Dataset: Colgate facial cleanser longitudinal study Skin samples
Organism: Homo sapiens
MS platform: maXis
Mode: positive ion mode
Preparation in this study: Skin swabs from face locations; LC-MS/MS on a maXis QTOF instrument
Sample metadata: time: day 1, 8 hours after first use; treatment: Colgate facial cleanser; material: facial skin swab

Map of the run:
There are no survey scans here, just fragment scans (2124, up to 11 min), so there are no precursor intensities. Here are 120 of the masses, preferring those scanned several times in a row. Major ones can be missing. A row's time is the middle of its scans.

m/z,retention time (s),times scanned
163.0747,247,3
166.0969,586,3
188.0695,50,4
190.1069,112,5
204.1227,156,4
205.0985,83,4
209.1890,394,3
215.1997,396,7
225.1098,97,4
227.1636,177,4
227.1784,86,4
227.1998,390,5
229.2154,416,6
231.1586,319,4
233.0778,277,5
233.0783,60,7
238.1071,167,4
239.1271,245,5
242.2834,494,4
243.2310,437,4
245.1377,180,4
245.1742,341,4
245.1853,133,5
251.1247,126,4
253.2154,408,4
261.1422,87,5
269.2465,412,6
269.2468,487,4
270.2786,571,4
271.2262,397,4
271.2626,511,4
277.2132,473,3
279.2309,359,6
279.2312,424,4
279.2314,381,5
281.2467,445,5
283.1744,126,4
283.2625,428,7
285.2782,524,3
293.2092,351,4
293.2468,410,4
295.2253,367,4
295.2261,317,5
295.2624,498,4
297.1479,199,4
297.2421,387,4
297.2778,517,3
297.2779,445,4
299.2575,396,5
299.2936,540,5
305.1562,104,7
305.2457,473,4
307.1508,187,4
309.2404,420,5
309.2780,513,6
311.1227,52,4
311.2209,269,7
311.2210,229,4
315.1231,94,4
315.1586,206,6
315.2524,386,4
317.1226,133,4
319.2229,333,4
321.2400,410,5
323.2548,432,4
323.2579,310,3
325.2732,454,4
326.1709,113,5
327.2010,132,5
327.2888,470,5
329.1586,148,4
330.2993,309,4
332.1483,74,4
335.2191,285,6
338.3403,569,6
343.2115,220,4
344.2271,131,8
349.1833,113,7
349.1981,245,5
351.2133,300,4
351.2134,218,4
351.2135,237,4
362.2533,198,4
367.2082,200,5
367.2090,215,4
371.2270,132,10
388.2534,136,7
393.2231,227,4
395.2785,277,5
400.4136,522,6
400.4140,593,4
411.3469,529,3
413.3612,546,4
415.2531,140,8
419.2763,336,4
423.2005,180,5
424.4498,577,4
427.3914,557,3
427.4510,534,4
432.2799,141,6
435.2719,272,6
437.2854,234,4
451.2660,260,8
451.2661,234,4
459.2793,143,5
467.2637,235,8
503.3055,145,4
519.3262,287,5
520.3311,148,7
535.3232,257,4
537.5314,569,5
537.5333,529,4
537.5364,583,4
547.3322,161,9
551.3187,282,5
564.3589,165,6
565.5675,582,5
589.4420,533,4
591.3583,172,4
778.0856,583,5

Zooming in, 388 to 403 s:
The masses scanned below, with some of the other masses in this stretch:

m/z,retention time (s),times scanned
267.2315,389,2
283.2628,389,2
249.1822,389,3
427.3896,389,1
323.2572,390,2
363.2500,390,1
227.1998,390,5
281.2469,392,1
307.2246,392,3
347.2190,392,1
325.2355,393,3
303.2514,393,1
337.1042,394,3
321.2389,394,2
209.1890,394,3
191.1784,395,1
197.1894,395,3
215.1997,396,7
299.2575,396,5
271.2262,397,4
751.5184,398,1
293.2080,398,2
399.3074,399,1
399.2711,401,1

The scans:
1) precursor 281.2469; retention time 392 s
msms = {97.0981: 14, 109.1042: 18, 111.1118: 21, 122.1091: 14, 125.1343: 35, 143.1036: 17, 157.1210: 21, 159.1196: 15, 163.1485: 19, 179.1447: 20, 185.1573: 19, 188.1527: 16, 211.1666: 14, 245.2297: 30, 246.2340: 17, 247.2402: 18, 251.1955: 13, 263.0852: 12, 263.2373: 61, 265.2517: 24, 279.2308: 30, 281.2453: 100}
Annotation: The ion is C18H33O2+.

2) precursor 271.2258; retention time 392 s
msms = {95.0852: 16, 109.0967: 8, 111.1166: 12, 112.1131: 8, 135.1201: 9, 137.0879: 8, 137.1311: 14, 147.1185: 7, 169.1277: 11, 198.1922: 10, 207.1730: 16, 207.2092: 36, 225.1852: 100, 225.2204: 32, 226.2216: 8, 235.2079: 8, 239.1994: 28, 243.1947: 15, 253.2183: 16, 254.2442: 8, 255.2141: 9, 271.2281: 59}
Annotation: C16H31O3+; most likely C16H30O3 as [M+H]+. No structure assigned.
Peak assignments:
  271.2281 = C16H31O3+ precursor
  243.1947 = C14H27O3+
  239.1994 = C15H27O2+
  225.2204 = C15H29O+
  225.1852 = C14H25O2+
  207.2092 = C15H27+
  207.1730 = C14H23O+
  137.1311 = C10H17+
  111.1166 = C8H15+
  95.0852 = C7H11+

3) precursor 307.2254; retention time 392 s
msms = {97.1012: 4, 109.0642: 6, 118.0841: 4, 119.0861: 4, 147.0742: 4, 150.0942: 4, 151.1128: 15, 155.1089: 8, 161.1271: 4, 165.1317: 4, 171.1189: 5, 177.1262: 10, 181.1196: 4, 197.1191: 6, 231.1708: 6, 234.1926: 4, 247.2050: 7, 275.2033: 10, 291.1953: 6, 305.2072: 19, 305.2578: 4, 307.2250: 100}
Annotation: The ion is C19H31O3+.

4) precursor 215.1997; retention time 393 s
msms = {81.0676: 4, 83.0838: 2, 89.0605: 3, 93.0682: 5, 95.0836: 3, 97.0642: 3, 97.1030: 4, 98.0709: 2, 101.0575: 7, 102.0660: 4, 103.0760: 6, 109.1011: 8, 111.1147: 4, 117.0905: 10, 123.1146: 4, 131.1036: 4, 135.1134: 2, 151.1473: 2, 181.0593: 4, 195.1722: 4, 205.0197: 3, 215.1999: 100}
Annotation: [M+H]+ of C13H26O2; a weak lead is Methyl laurate, CCCCCCCCCCCC(=O)OC or something close to it.

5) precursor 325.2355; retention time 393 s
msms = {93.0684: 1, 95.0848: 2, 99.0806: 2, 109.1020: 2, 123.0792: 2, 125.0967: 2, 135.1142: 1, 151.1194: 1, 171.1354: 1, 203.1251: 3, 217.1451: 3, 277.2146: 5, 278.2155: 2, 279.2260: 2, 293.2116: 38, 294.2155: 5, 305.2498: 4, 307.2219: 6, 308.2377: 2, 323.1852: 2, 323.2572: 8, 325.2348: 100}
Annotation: Ion formula probably C19H33O4+.
Peak assignments:
  325.2348 = C19H33O4+ precursor
  293.2116 = C18H29O3+
  277.2146 = C18H29O2+
  125.0967 = C8H13O+
  123.0792 = C8H11O+
  109.1020 = C8H13+
  99.0806 = C6H11O+
  95.0848 = C7H11+

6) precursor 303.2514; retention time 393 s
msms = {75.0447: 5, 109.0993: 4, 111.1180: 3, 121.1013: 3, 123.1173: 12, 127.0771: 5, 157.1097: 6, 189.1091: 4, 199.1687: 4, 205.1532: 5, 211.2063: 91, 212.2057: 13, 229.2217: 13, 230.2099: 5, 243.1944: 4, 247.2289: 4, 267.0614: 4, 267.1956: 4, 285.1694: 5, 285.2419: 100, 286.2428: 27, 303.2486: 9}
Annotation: Tentatively the lipid MG 14:0 (C17H34O4, [M+H]+). A better scan would help confirm this.
Peak assignments:
  303.2486 = C17H35O4+ precursor
  285.2419 = C17H33O3+
  211.2063 = C14H27O+
  123.1173 = C9H15+
  75.0447 = C3H7O2+

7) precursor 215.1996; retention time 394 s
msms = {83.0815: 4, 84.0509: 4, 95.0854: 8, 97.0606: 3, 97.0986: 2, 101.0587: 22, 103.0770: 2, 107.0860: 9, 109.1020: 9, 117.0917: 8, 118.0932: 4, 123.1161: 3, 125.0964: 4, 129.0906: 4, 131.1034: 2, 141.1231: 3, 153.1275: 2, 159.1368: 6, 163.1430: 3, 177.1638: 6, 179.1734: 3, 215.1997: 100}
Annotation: C13H27O2+; most likely C13H26O2 as [M+H]+. No structure assigned.
Peak assignments:
  215.1997 = C13H27O2+ precursor
  159.1368 = C9H19O2+
  153.1275 = C10H17O+
  129.0906 = C7H13O2+
  117.0917 = C6H13O2+
  109.1020 = C8H13+
  107.0860 = C8H11+
  101.0587 = C5H9O2+
  95.0854 = C7H11+
Possible structures for C13H26O2 [M+H]+ (probability):
  Methyl laurate, CCCCCCCCCCCC(=O)OC, p=0.15
  methyl 4,9-dimethyldecanoate, COC(=O)CCC(C)CCCCC(C)C, p=0.04
  not listed, p=0.81

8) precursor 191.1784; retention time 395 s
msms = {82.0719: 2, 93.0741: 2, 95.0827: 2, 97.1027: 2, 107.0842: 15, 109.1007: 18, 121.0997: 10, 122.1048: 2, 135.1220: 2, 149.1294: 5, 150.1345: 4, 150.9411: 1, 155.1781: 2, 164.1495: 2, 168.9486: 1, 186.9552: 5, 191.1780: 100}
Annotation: The ion is C14H23+. A better scan would help confirm this.
Peak assignments:
  191.1780 = C14H23+ precursor
  121.0997 = C9H13+
  109.1007 = C8H13+
  107.0842 = C8H11+

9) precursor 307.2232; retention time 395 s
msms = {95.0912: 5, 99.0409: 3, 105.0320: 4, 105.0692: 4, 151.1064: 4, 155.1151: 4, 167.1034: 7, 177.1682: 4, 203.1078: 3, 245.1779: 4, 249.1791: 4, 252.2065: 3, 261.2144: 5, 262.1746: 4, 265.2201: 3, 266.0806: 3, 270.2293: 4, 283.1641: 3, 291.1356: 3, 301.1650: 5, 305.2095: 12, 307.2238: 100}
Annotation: Ion formula probably C17H32NaO3+. This ion alone may not settle the call.

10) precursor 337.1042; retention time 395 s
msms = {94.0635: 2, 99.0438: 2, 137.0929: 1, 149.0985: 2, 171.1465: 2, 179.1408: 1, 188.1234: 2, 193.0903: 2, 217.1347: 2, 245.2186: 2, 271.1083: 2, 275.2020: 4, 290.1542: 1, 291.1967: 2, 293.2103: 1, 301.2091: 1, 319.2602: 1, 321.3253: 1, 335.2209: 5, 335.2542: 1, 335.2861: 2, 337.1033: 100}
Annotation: The ion is C18H18NaO5+. This ion alone may not settle the call.

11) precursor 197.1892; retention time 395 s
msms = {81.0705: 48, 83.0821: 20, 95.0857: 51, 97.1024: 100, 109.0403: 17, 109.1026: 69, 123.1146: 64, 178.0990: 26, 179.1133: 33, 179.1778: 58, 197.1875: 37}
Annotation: The ion is C13H25O+. A better scan would help confirm this.

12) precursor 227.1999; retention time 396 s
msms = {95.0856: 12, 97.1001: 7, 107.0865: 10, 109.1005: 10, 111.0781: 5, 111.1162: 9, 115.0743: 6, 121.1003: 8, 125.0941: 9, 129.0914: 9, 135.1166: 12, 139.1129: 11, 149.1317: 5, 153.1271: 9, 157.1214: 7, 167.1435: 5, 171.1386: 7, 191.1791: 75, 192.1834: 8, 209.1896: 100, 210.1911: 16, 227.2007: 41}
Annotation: [M+H]+ of C14H26O2; a weak lead is delta-Tetradecalactone, CCCCCCCCCC1CCCC(=O)O1 or something close to it.
Peak assignments:
  227.2007 = C14H27O2+ precursor
  209.1896 = C14H25O+
  191.1791 = C14H23+
  171.1386 = C10H19O2+
  167.1435 = C11H19O+
  157.1214 = C9H17O2+
  153.1271 = C10H17O+
  149.1317 = C11H17+
  129.0914 = C7H13O2+
  121.1003 = C9H13+
  115.0743 = C6H11O2+
  111.1162 = C8H15+
  109.1005 = C8H13+
  107.0865 = C8H11+
  97.1001 = C7H13+
  95.0856 = C7H11+
Possible structures for C14H26O2 [M+H]+ (probability):
  delta-Tetradecalactone, CCCCCCCCCC1CCCC(=O)O1, p=0.36
  gamma-Tetradecalactone, CCCCCCCCCCC1CCC(=O)O1, p=0.07
  8-heptyloxocan-2-one, CCCCCCCC1CCCCCC(=O)O1, p=0.04
  not listed, p=0.53

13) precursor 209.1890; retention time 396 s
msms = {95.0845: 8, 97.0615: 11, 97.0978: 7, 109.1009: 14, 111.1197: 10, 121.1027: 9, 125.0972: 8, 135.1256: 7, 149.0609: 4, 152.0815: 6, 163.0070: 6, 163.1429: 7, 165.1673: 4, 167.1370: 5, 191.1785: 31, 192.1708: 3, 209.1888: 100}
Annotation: Appears at about the same time as scan 12, and the two masses fit one molecule, C14H26O2, as [M+H]+ there and [M+H-H2O]+ here. That would make the ion C14H25O+.

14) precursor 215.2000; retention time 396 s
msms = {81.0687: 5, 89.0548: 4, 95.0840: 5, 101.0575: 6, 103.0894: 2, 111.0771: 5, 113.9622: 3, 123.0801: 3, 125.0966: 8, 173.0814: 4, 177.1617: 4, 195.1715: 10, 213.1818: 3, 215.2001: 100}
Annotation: C13H27O2+; most likely C13H26O2 as [M+H]+. No structure assigned.

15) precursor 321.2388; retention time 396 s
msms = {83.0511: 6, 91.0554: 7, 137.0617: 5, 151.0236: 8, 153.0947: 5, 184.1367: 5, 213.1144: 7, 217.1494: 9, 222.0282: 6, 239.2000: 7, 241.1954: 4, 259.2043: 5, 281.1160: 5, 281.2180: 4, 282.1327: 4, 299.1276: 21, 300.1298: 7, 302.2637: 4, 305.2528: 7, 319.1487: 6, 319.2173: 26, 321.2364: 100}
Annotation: Ion formula probably C18H34NaO3+. A better scan would help confirm this.

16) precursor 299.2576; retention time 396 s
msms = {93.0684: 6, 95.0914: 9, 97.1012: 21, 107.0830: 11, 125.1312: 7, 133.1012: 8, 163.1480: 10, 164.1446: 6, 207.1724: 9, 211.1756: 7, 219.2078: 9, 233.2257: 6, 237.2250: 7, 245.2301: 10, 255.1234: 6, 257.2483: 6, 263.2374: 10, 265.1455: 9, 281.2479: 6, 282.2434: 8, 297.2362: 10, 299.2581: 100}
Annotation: The ion is C18H35O3+.

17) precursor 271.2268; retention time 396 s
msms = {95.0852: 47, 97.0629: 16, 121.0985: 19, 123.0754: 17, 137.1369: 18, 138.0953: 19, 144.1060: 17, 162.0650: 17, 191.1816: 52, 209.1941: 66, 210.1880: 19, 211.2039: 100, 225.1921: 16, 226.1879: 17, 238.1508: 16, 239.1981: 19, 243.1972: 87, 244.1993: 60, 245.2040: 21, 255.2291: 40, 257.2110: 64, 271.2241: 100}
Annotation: Ion formula probably C16H31O3+.

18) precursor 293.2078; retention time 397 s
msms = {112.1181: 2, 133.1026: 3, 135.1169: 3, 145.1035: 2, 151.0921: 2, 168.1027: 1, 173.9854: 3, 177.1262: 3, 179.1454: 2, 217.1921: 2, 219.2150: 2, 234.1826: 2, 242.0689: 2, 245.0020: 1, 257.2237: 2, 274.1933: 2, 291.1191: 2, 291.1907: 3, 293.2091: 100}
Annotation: Appears at about the same time as scan 2, and together they fit one molecule, C16H30O3, as [M+H]+ there and [M+Na]+ here. Without that clue: Ion formula probably C18H29O3+. A better scan would help confirm this.

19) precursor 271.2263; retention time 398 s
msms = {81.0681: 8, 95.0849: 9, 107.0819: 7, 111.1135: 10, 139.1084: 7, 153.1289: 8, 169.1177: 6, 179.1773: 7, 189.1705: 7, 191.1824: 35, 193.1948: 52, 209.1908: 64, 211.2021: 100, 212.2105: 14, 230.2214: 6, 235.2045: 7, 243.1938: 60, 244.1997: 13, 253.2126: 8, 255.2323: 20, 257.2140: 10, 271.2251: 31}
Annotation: The ion is C16H31O3+.

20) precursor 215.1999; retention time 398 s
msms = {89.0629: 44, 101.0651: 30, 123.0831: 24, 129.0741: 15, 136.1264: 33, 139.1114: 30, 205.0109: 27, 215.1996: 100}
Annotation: The ion is C13H27O2+. A better scan would help confirm this. Much of the strong signal is not assigned to this ion.

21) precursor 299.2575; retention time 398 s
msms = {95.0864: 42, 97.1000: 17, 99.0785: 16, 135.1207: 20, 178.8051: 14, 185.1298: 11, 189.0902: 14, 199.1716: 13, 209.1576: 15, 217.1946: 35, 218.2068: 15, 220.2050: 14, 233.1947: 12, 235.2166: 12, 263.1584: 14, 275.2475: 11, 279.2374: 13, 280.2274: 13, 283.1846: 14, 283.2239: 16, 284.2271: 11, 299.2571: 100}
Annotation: The ion is C18H35O3+.

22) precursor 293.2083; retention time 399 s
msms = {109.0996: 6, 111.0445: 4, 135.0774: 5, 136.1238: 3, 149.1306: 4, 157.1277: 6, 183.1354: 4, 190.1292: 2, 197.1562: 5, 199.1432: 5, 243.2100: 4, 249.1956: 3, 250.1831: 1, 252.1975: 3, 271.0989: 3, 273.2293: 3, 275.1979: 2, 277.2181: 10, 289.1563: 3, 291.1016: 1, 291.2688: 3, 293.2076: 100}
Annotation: Appears at about the same time as scan 2, and together they fit one molecule, C16H30O3, as [M+H]+ there and [M+Na]+ here. Without that clue: Ion formula probably C18H29O3+. A better scan would help confirm this.

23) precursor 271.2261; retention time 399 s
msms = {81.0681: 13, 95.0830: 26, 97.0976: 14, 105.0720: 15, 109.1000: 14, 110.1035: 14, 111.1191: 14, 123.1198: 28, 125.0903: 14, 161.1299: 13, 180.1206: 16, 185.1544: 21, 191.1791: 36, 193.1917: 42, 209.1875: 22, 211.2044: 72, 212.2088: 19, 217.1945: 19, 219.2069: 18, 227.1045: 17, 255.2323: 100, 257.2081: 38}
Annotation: The ion is C16H31O3+.

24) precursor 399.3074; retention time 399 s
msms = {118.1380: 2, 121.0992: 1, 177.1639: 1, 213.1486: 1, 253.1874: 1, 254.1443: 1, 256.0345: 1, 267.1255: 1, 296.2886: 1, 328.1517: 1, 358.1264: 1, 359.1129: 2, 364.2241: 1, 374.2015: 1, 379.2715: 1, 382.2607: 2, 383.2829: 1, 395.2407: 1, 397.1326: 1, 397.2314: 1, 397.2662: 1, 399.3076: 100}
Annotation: The ion is C21H44NaO5+. This ion alone may not settle the call.

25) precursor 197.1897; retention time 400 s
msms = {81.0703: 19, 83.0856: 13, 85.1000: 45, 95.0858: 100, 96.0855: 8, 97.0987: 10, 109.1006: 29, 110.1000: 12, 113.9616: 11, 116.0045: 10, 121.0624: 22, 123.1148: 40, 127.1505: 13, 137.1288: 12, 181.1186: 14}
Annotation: Fragments with one fitting formula: 109.1006 C8H13+, 95.0858 C7H11+, 85.1000 C6H13+, 83.0856 C6H11+, 81.0703 C6H9+.

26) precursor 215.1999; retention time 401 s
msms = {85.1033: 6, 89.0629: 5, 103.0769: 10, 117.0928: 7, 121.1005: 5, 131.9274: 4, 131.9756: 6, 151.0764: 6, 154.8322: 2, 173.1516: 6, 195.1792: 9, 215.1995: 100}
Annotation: C13H27O2+; most likely C13H26O2 as [M+H]+. No structure assigned.

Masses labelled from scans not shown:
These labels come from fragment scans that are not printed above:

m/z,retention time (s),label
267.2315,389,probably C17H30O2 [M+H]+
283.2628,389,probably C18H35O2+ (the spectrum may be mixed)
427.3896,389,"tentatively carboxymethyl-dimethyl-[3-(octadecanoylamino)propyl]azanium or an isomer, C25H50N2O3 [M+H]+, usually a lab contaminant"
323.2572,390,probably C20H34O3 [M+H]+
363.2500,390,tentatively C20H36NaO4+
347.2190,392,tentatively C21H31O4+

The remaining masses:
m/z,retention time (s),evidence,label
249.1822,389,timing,probably [M+Na]+ of the molecule that gives 227.1998 (tentatively delta-Tetradecalactone or an isomer)
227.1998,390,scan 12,"tentatively delta-Tetradecalactone or an isomer, C14H26O2 [M+H]+"
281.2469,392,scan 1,probably C18H33O2+
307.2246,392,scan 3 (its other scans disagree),probably C19H31O3+
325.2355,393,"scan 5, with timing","tentatively C19H33O4+, though it may just be [M+Na]+ of the molecule that gives 303.2514 (tentatively MG 14:0)"
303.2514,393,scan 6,"tentatively MG 14:0, C17H34O4 [M+H]+"
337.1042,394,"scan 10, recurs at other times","probably C18H18NaO5+ (perhaps background, or a peak's tail)"
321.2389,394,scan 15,tentatively C18H34NaO3+
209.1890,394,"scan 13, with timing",probably [M+H-H2O]+ of the molecule that gives 227.1998 (tentatively delta-Tetradecalactone or an isomer)
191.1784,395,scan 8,probably C14H23+
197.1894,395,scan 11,probably C13H25O+
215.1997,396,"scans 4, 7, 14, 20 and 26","tentatively Methyl laurate or an isomer, C13H26O2 [M+H]+"
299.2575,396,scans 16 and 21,probably C18H35O3+
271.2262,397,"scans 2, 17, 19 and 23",probably C16H30O3 [M+H]+
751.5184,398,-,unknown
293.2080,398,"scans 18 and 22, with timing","tentatively C18H29O3+, though it may just be [M+Na]+ of the molecule that gives 271.2262 (C16H30O3)"
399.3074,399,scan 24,probably C21H44NaO5+
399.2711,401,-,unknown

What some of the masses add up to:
- At 390 s, 3 masses probably come from one molecule, tentatively delta-Tetradecalactone or an isomer (C14H26O2): 227.1998 [M+H]+, 249.1822 [M+Na]+ and 209.1890 [M+H-H2O]+.